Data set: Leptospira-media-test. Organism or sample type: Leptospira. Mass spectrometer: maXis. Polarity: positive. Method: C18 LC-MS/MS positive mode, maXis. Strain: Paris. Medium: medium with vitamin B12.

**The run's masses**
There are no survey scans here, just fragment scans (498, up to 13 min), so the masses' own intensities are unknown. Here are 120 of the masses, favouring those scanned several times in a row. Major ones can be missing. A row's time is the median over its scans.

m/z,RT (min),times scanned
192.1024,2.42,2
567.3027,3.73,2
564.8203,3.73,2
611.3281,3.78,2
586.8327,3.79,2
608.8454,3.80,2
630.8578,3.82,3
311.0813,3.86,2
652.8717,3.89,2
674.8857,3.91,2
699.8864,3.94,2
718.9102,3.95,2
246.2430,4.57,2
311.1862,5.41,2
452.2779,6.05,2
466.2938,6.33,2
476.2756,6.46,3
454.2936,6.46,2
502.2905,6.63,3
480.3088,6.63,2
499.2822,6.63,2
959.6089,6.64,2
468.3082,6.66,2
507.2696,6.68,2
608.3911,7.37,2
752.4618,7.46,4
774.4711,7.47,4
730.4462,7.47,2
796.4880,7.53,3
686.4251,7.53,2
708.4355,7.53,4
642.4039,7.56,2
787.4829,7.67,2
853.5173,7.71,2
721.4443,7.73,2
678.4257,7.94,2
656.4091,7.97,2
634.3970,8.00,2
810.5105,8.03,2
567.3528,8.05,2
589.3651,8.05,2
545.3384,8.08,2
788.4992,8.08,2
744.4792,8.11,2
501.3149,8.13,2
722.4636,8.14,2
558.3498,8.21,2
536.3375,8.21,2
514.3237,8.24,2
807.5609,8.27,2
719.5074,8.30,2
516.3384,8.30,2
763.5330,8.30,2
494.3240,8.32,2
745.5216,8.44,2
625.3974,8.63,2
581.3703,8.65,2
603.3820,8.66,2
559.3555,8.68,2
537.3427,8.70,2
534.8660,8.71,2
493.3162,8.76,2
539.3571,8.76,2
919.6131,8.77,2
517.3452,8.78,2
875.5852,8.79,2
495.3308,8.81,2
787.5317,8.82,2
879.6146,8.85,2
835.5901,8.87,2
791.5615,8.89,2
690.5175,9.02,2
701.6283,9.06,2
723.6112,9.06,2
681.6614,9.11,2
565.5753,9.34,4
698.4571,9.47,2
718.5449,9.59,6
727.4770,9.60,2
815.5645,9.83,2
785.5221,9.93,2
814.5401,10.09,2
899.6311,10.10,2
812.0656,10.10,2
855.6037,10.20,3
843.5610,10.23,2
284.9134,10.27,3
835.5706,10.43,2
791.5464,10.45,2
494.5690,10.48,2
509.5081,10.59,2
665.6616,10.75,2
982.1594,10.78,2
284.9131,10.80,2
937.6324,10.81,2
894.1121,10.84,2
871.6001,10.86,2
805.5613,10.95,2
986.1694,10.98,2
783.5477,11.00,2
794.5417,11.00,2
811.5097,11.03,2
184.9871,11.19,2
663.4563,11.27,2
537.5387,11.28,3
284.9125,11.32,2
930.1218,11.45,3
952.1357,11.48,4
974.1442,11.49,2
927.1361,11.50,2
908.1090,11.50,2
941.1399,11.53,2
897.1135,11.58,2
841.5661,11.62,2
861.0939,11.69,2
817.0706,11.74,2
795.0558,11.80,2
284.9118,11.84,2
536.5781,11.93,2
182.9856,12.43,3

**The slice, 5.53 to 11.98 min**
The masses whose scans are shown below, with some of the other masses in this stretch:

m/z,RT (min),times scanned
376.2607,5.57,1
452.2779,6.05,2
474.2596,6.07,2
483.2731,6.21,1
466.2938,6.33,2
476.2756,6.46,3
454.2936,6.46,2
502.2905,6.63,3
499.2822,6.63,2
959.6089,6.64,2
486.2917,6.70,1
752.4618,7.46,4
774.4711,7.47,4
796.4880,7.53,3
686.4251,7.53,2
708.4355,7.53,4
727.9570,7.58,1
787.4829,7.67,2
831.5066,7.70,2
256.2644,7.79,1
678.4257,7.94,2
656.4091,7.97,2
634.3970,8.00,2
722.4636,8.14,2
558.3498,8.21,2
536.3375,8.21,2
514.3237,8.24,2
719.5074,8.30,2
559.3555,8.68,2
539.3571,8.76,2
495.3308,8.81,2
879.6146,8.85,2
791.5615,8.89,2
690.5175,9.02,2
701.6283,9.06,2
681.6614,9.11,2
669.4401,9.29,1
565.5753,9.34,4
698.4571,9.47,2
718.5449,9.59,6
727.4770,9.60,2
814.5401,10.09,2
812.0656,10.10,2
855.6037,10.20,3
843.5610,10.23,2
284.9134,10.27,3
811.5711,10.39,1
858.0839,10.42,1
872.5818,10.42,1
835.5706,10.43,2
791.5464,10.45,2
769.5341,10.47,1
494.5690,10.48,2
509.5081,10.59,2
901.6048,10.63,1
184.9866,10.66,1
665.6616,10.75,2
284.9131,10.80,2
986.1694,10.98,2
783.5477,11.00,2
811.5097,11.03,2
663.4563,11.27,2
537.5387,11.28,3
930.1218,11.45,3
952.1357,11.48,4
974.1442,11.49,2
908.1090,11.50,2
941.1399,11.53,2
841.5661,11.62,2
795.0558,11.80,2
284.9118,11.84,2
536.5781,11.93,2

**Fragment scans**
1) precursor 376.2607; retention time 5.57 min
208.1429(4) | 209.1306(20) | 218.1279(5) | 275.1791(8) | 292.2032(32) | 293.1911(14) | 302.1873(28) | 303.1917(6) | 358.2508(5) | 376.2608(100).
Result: Tentatively CC(C)(C)C(=O)Nc1cc(NC(=O)C(C)(C)C)cc(NC(=O)C(C)(C)C)c1 (C21H33N3O3, [M+H]+). Likely class: Benzene and substituted derivatives.
Peak assignments: 218.1279 C12H16N3O+; 358.2508 C21H32N3O2+; 376.2608 C21H34N3O3+ (precursor)
Possible structures for C21H33N3O3 [M+H]+ (probability): CC(C)(C)C(=O)Nc1cc(NC(=O)C(C)(C)C)cc(NC(=O)C(C)(C)C)c1, p=0.69; none of these, p=0.31

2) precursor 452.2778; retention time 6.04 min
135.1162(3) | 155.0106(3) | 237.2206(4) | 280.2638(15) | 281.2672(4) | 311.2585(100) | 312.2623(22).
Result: LPE 16:1, C21H42NO7P, [M+H]+; lysophosphatidylethanolamine by its class-specific fragments.
Peak assignments: 280.2638 C18H34NO+; 311.2585 C19H35O3+

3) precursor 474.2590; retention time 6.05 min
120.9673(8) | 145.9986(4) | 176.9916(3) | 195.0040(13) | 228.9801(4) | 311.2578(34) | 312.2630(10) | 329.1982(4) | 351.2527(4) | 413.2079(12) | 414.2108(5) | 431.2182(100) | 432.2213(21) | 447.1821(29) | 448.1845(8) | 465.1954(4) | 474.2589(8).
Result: Elutes with scan 2, and together they fit one molecule, C21H42NO7P, as [M+H]+ there and [M+Na]+ here. A weak lead: LPE 16:1, C21H42NO7P, [M+Na]+.
Peak assignments: 145.9986 C2H6NNaO3P+; 311.2578 C19H35O3+; 413.2079 C19H35NaO6P+; 431.2182 C19H37NaO7P+; 474.2589 C21H42NNaO7P+ (precursor)

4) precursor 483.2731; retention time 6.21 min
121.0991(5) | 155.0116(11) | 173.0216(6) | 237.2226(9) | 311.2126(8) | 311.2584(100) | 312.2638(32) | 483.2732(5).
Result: A weak lead: LPG 16:1, C22H43O9P, [M+H]+.
Peak assignments: 173.0216 C3H10O6P+; 237.2226 C16H29O+; 311.2584 C19H35O3+; 483.2732 C22H44O9P+ (precursor)

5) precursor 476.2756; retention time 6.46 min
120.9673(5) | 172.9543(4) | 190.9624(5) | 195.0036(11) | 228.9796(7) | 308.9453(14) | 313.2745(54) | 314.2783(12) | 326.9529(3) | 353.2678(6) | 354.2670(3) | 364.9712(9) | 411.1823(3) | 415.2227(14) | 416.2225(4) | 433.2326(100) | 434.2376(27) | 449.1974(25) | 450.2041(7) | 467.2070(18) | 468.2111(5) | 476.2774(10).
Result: A weak lead: LPE 16:0, C21H44NO7P, [M+Na]+.
Peak assignments: 195.0036 C3H9NaO6P+; 313.2745 C19H37O3+; 353.2678 C19H38NaO4+; 415.2227 C19H37NaO6P+; 433.2326 C19H39NaO7P+; 476.2774 C21H44NNaO7P+ (precursor)

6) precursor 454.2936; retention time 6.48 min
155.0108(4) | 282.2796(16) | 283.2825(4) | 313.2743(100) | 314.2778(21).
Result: Comes out with scan 5, and together they fit one molecule, C21H44NO7P, as [M+Na]+ there and [M+H]+ here. Lipid: LPE 16:0 (C21H44NO7P, [M+H]+).
Peak assignments: 282.2796 C18H36NO+; 313.2743 C19H37O3+

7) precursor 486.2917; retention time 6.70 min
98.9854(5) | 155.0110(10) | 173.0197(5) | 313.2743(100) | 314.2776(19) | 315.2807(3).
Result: A weak lead: LPG 16:0, C22H45O9P, [M+H]+. The selected precursor is its M+1 isotope peak.

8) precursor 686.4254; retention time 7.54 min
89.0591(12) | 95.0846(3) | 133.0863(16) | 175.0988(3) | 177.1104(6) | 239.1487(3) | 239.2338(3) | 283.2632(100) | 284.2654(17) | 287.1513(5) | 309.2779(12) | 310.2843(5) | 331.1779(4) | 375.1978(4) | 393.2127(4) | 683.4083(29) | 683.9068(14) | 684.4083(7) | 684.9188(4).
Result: Fragments with one fitting formula: 89.0591 C4H9O2+.

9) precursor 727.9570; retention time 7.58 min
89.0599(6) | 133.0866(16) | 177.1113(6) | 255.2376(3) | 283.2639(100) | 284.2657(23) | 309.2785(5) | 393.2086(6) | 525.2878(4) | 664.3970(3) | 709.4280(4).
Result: Fragments with one fitting formula: 89.0599 C4H9O2+.

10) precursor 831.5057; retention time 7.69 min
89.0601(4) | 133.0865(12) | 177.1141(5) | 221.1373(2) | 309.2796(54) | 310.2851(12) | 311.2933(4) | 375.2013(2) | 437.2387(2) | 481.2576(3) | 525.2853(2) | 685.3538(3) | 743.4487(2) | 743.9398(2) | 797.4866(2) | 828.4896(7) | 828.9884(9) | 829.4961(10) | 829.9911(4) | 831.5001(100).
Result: Fragments with one fitting formula: 89.0601 C4H9O2+.

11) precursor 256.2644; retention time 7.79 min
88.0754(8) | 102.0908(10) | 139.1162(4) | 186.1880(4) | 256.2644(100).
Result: Tentatively amylamine-C11:0, CCCCCCCCCCC(=O)NCCCCC or a related isomer (C16H33NO, [M+H]+).
Peak assignments: 88.0754 C4H10NO+; 102.0908 C5H12NO+; 256.2644 C16H34NO+ (precursor)
Possible structures for C16H33NO [M+H]+ (probability): amylamine-C11:0, CCCCCCCCCCC(=O)NCCCCC, p=0.35; N-(3-methylbutyl)undecanamide, CCCCCCCCCCC(=O)NCCC(C)C, p=0.11; Palmitamide, CCCCCCCCCCCCCCCC(N)=O, p=0.05; N-dodecylbutanamide, CCCCCCCCCCCCNC(=O)CCC, p=0.05; N-tetradecylacetamide, CCCCCCCCCCCCCCNC(C)=O, p=0.04; none of these, p=0.40

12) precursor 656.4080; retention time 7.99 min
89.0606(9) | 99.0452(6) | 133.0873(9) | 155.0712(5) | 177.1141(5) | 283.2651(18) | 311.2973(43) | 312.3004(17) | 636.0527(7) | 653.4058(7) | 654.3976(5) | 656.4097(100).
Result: Fragments with one fitting formula: 155.0712 C8H11O3+, 89.0606 C4H9O2+. Possible markers: 89.0606 (polyethylene glycol unit).

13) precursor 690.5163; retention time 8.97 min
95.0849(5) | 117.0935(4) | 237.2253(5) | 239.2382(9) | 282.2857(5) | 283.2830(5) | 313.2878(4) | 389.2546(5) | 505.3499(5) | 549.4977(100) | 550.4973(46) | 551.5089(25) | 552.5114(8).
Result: Losses from the precursor: C2H8NO4P to 549.4977. Fragments with one fitting formula: 95.0849 C7H11+.

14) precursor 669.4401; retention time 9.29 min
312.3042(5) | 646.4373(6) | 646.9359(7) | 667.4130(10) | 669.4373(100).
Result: Ion formula probably C40H61O8+. This scan alone may not settle the call.

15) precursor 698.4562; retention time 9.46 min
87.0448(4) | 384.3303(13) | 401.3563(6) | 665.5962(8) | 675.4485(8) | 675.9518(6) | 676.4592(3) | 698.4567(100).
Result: Reads as siloxane background ion. This scan alone may not settle the call.

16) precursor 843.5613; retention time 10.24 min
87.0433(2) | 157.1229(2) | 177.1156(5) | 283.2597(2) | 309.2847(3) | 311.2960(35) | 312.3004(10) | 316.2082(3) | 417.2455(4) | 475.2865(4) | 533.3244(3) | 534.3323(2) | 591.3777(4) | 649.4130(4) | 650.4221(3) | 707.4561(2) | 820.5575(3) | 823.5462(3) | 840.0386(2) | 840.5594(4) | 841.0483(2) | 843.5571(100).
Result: Fragments with one fitting formula: 157.1229 C9H17O2+, 87.0433 C4H7O2+.

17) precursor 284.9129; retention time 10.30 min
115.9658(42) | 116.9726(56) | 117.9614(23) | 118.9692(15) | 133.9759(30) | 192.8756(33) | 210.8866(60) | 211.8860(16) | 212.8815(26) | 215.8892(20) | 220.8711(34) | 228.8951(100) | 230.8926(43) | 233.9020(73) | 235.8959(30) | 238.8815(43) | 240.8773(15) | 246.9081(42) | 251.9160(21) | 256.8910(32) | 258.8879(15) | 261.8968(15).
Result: Reads as inorganic or metal-containing ion.

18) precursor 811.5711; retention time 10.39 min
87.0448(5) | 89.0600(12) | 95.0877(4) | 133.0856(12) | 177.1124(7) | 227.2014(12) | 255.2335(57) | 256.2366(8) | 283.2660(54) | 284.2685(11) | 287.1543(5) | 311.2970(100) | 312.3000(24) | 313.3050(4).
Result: Fragments with one fitting formula: 89.0600 C4H9O2+, 87.0448 C4H7O2+.

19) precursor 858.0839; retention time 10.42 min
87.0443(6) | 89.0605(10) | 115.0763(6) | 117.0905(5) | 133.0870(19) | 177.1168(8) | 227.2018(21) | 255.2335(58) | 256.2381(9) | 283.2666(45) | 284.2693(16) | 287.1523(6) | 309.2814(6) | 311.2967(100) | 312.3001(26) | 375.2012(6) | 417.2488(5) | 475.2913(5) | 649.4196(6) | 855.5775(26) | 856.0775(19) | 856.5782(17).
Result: Fragments with one fitting formula: 89.0605 C4H9O2+, 87.0443 C4H7O2+.

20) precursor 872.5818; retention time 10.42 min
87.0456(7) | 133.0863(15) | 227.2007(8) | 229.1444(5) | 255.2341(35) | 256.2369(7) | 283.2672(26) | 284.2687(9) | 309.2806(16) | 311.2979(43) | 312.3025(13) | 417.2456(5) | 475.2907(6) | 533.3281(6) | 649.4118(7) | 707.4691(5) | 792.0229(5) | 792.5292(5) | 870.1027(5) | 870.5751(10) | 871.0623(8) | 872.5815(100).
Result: Unknown.

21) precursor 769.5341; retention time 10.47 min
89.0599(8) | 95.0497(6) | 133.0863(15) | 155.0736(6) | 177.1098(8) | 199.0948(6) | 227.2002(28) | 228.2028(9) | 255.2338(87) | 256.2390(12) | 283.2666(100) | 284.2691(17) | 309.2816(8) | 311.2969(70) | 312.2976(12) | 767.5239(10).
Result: Fragments with one fitting formula: 95.0497 C6H7O+, 89.0599 C4H9O2+.

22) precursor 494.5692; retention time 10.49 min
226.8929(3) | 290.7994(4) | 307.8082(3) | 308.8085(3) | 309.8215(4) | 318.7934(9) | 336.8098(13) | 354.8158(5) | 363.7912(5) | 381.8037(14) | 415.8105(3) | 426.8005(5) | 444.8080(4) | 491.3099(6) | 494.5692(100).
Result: Reads as inorganic or metal-containing ion.

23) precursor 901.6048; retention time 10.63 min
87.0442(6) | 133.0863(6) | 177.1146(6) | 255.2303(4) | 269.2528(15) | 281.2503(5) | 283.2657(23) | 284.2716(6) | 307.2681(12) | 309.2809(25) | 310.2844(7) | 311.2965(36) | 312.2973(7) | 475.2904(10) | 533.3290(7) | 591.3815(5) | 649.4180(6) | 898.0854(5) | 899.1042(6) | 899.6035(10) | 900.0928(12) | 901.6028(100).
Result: Fragments with one fitting formula: 87.0442 C4H7O2+.

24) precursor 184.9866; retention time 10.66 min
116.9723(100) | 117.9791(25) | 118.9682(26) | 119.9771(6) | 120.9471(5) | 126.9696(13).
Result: Reads as inorganic or metal-containing ion.

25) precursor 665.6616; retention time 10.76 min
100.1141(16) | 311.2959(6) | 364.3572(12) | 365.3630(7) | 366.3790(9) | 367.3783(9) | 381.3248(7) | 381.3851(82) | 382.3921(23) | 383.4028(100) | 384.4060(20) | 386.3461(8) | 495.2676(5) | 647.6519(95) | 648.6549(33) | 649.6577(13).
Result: C42H85N2O3+; most likely C42H84N2O3 as [M+H]+. No structure assigned.

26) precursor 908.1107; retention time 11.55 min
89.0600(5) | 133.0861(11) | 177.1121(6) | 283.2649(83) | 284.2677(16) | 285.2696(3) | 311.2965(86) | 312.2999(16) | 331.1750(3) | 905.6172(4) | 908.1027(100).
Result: Fragments with one fitting formula: 89.0600 C4H9O2+.

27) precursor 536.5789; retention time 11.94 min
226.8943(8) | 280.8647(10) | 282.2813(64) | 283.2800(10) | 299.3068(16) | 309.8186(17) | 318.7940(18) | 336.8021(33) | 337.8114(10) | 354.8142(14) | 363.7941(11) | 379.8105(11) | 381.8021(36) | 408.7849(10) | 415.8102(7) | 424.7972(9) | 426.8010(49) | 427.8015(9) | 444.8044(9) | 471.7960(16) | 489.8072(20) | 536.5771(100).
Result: Reads as inorganic or metal-containing ion.

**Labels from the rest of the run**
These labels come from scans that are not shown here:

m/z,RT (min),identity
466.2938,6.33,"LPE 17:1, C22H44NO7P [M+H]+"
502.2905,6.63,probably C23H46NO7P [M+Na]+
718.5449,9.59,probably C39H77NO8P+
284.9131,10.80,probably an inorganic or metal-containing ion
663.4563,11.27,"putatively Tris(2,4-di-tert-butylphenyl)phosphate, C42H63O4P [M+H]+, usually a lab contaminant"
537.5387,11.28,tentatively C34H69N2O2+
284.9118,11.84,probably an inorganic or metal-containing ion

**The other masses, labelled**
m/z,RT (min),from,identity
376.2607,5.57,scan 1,"tentatively CC(C)(C)C(=O)Nc1cc(NC(=O)C(C)(C)C)cc(NC(=O)C(C)(C)C)c1, C21H33N3O3 [M+H]+, usually a lab contaminant"
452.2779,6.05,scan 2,"LPE 16:1, C21H42NO7P [M+H]+"
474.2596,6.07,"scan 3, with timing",probably [M+Na]+ of the molecule that gives 452.2779 (LPE 16:1)
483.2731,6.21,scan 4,"tentatively LPG 16:1, C22H43O9P [M+H]+"
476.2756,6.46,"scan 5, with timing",probably [M+Na]+ of the molecule that gives 454.2936 (LPE 16:0)
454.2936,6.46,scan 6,"LPE 16:0, C21H44NO7P [M+H]+"
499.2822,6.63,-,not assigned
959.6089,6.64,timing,probably [2M+H]+ of the molecule that gives 502.2905 (C23H46NO7P)
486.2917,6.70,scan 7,perhaps an isotope peak of C22H46O9P+
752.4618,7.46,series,"probably a PEG-type polymer or detergent, in a series 44.026 Da apart in neutral mass"
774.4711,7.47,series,"probably a PEG-type polymer or detergent, in a series 44.026 Da apart in neutral mass"
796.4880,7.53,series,"probably a PEG-type polymer or detergent, in a series 44.026 Da apart in neutral mass"
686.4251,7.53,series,"probably a PEG-type polymer or detergent, in a series 44.026 Da apart in neutral mass"
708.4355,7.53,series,"probably a PEG-type polymer or detergent, in a series 44.026 Da apart in neutral mass"
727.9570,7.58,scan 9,not assigned
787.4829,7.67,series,"probably a PEG-type polymer or detergent, in a series 44.026 Da apart in neutral mass"
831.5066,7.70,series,"probably a PEG-type polymer or detergent, in a series 44.026 Da apart in neutral mass"
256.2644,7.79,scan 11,"tentatively amylamine-C11:0 or an isomer, C16H33NO [M+H]+"
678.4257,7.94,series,"probably a PEG-type polymer or detergent, in a series 44.026 Da apart in neutral mass"
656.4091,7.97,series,"probably a PEG-type polymer or detergent, in a series 44.026 Da apart in neutral mass"
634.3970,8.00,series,"probably a PEG-type polymer or detergent, in a series 44.026 Da apart in neutral mass"
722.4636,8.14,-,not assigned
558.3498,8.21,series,"probably a PEG-type polymer or detergent, in a series 44.026 Da apart in neutral mass"
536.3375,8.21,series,"probably a PEG-type polymer or detergent, in a series 44.026 Da apart in neutral mass"
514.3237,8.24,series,"probably a PEG-type polymer or detergent, in a series 44.026 Da apart in neutral mass"
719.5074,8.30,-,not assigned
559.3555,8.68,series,"probably a PEG-type polymer or detergent, in a series 44.026 Da apart in neutral mass"
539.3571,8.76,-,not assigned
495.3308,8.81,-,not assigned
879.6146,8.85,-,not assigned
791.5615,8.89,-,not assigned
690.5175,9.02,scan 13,not assigned
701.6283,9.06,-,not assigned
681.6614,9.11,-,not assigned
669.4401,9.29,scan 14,tentatively C40H61O8+
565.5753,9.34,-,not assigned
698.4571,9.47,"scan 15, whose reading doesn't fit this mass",not assigned
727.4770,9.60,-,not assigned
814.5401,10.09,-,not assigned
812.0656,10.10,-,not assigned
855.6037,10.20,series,"probably a PEG-type polymer or detergent, in a series 44.026 Da apart in neutral mass"
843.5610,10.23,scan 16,not assigned
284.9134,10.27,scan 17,probably an inorganic or metal-containing ion
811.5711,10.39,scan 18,not assigned
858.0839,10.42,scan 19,not assigned
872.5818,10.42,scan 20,not assigned
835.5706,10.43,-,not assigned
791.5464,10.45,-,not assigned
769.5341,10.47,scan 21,not assigned
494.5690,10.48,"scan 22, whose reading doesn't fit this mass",not assigned
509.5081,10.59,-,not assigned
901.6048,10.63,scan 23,not assigned
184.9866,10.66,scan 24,probably an inorganic or metal-containing ion
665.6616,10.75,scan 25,probably C42H84N2O3 [M+H]+
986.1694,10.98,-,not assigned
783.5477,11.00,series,"probably a PEG-type polymer or detergent, in a series 44.026 Da apart in neutral mass"
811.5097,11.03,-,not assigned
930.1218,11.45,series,"probably a PEG-type polymer or detergent, in a series 44.026 Da apart in neutral mass"
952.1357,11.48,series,"probably a PEG-type polymer or detergent, in a series 44.026 Da apart in neutral mass"
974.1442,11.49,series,"probably a PEG-type polymer or detergent, in a series 44.026 Da apart in neutral mass"
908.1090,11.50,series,"probably a PEG-type polymer or detergent, in a series 44.026 Da apart in neutral mass"
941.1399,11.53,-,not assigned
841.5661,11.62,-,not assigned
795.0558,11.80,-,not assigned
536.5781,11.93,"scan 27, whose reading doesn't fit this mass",not assigned

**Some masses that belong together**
- At 6.05 min, 2 masses probably come from one molecule, LPE 16:1 (C21H42NO7P): 452.2779 [M+H]+ and 474.2596 [M+Na]+.
- At 6.46 min, 2 masses probably come from one molecule, LPE 16:0 (C21H44NO7P): 454.2936 [M+H]+ and 476.2756 [M+Na]+.
- At 6.63 min, 2 masses probably come from one molecule, C23H46NO7P: 502.2905 [M+Na]+ and 959.6089 [2M+H]+.